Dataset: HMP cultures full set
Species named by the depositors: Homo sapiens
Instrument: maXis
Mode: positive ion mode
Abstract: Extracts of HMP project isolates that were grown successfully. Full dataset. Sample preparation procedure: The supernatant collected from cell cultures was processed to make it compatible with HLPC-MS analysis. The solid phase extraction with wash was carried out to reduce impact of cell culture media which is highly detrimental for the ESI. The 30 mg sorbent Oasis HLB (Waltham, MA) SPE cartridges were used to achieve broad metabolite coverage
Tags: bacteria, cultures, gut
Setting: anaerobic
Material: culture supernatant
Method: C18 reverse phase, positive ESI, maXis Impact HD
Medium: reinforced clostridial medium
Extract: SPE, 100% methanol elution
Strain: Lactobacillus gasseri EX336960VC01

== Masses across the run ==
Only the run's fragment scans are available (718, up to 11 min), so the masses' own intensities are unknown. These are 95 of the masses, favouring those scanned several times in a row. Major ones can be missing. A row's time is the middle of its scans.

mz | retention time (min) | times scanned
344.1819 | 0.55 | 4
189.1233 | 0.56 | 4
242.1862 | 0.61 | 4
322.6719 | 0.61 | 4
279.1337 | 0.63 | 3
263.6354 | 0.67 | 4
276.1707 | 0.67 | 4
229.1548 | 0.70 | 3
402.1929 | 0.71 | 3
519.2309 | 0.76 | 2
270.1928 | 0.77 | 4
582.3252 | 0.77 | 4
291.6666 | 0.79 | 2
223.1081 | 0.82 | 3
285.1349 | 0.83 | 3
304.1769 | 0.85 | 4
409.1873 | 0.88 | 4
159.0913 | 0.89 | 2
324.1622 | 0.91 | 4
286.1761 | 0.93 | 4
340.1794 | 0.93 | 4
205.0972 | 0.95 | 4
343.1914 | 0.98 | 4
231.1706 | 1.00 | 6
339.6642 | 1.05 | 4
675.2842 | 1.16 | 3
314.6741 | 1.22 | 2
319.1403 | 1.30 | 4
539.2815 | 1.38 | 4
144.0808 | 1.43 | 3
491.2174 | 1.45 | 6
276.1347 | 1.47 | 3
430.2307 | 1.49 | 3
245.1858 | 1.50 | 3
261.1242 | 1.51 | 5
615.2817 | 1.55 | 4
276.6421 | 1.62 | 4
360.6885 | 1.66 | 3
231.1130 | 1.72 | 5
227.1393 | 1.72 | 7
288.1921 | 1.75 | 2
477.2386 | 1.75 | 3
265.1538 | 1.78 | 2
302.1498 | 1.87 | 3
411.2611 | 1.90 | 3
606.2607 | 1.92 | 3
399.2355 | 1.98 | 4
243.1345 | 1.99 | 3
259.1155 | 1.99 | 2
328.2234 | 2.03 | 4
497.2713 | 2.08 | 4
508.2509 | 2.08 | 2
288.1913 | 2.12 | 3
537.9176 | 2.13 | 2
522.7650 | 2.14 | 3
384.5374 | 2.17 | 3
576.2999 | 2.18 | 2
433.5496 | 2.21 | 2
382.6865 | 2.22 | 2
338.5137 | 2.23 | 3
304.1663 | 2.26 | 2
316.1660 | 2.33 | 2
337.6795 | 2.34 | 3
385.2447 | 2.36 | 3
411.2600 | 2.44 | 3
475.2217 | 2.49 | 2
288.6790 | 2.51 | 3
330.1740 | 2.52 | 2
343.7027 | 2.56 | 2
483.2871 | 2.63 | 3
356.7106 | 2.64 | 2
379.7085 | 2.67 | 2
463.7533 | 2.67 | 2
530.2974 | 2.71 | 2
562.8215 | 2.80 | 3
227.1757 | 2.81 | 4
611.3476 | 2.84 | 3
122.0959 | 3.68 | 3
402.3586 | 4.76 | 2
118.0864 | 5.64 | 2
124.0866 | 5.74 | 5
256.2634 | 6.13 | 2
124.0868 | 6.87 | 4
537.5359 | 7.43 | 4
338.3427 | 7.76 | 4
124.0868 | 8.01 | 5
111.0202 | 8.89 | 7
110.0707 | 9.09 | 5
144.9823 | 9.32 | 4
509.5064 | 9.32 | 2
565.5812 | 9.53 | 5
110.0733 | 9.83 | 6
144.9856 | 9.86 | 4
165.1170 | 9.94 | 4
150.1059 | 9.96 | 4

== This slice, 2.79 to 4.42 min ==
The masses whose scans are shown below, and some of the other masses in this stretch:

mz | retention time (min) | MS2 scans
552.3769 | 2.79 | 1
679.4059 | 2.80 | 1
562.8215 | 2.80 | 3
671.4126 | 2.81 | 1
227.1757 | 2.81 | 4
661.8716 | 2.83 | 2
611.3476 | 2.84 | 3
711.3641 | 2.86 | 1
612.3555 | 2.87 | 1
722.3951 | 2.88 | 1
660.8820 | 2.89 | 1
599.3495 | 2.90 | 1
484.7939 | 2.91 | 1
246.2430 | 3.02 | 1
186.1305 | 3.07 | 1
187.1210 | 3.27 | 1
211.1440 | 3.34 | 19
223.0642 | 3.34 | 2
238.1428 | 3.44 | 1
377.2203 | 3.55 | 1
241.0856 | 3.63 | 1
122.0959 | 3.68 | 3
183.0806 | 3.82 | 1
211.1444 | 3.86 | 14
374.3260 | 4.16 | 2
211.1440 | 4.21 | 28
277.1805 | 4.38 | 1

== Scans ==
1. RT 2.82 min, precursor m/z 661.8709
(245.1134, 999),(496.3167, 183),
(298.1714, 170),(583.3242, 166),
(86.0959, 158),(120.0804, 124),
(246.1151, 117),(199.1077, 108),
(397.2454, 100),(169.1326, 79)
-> Fragments with one fitting formula: 120.0804 C8H10N+, 86.0959 C5H12N+. Commonly read as 86.0959 (leucine or isoleucine immonium), though other structures fit.

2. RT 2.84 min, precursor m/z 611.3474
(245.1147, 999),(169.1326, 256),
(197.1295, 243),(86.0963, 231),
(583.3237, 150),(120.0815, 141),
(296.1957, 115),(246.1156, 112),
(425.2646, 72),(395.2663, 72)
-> Fragments with one fitting formula: 120.0815 C8H10N+, 86.0963 C5H12N+. Commonly read as 86.0963 (leucine or isoleucine immonium), though other structures fit.

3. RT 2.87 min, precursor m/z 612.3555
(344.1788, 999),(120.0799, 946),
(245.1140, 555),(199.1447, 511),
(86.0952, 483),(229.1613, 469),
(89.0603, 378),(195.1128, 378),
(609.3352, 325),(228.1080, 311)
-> Fragments with one fitting formula: 89.0603 C4H9O2+, 86.0952 C5H12N+. Commonly read as 89.0603 (polyethylene glycol unit), 86.0952 (leucine or isoleucine immonium), though other structures fit.

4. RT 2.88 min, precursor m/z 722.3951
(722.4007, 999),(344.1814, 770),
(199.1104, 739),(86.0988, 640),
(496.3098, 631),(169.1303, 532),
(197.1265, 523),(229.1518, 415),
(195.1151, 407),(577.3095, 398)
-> Unassigned.

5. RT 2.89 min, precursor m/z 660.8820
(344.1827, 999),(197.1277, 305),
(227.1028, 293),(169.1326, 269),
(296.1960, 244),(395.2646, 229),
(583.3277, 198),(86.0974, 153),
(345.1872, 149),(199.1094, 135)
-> Fragments with one fitting formula: 86.0974 C5H12N+. Commonly read as 86.0974 (leucine or isoleucine immonium), though other structures fit.

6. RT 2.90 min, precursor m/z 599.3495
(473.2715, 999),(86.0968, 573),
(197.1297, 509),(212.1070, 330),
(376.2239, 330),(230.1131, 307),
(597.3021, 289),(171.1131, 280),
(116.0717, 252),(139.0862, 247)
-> Fragments with one fitting formula: 86.0968 C5H12N+. Commonly read as 86.0968 (leucine or isoleucine immonium), though other structures fit.

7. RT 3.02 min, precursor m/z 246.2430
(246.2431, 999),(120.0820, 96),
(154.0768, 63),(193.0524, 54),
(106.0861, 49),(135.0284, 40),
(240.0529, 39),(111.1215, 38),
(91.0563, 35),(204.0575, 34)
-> Ion formula probably C14H32NO2+.

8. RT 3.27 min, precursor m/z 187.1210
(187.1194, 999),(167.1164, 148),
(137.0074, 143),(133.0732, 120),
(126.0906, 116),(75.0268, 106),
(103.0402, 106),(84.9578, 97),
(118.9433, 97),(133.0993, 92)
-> Ion formula probably C10H16N2Na+. This ion alone may not settle the call.

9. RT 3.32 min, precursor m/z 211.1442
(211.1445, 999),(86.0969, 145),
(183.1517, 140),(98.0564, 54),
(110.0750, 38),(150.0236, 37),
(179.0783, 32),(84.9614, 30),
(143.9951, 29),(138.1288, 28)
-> The ion is C11H19N2O2+.

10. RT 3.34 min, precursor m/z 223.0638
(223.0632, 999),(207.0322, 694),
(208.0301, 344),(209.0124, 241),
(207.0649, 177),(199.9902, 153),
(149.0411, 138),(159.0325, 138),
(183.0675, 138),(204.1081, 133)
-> Reads as siloxane background ion. This scan alone may not settle the call. (p = 0.93)

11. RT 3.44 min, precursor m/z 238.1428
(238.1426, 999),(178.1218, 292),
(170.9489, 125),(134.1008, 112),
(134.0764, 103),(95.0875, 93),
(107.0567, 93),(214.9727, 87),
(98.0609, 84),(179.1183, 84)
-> Ion formula probably C13H20NO3+. This scan alone may not settle the call.

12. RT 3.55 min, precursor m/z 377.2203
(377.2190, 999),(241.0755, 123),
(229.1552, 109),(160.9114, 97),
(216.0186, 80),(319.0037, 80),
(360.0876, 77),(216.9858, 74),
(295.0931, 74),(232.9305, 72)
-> Ion formula probably C22H30N2NaO2+. This ion alone may not settle the call.

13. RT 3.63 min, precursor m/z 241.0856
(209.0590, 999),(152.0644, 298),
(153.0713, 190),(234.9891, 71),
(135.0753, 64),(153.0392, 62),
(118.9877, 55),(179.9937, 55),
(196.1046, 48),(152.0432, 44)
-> The ion is C15H13O3+. This scan alone may not settle the call. (p = 0.96).
Annotated peaks:
- 209.0590 C14H9O2+ (CH4O lost)

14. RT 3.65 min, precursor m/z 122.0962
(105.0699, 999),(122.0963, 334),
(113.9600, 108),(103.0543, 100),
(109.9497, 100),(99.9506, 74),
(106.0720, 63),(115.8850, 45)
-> The ion is C8H12N+. (p = 0.97). Likely class: Benzene and substituted derivatives. This scan alone may not settle the call.
Annotated peaks:
- 122.0963 precursor
- 105.0699 C8H9+ (NH3 lost)

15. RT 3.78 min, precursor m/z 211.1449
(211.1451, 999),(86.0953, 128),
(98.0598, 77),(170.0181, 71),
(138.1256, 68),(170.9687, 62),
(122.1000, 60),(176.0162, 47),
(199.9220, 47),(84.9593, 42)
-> Ion formula probably C11H19N2O2+.

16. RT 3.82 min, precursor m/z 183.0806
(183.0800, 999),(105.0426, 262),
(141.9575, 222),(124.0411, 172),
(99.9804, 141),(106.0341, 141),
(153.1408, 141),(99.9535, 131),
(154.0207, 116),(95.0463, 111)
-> The ion is C13H11O+. This scan alone may not settle the call. Much of the strong signal is not assigned to this ion.

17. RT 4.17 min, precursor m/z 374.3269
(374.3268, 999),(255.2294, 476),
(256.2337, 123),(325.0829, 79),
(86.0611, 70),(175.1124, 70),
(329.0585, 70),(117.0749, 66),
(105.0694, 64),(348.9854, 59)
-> Ion formula probably C21H44NO4+.

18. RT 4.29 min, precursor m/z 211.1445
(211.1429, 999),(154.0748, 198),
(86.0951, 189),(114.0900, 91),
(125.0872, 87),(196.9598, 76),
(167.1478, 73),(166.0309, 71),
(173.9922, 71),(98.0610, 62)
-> C11H19N2O2+; most likely C11H18N2O2 as [M+H]+. No structure assigned.

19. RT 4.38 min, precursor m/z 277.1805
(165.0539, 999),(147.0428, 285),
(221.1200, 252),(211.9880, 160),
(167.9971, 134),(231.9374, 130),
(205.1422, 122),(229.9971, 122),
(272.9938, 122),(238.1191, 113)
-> Ion formula probably C17H25O3+. (p = 0.75).
Annotated peaks:
- 165.0539 C9H9O3+
- 147.0428 C9H7O2+

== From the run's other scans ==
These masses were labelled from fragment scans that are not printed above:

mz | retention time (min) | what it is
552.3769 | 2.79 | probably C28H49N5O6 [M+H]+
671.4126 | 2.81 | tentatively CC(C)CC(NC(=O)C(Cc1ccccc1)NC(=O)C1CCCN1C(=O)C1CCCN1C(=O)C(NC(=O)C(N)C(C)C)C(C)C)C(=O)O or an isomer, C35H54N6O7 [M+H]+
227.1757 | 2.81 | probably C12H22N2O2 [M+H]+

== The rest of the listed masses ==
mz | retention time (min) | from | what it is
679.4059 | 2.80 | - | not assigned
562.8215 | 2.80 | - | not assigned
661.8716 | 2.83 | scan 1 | not assigned
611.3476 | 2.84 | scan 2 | not assigned
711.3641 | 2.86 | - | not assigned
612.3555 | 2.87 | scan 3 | not assigned
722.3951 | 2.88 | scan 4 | not assigned
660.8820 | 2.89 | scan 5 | not assigned
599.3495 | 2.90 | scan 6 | not assigned
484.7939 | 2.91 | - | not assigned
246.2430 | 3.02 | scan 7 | tentatively C14H32NO2+
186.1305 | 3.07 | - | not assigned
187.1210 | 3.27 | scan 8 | tentatively C10H16N2Na+
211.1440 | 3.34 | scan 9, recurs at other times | probably C11H19N2O2+ (perhaps background, or a peak's tail)
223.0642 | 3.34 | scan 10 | probably a siloxane background ion
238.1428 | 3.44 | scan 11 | tentatively C13H20NO3+
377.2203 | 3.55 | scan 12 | tentatively C22H30N2NaO2+
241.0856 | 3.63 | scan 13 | probably C15H13O3+
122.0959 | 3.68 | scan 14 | probably C8H12N+
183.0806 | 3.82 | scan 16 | probably C13H11O+ (the spectrum may be mixed)
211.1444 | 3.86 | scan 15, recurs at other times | tentatively C11H19N2O2+ (perhaps background, or a peak's tail)
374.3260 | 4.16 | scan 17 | tentatively C21H44NO4+
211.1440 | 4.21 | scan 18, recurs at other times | probably C11H18N2O2 [M+H]+ (perhaps background, or a peak's tail)
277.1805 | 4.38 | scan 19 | tentatively C17H25O3+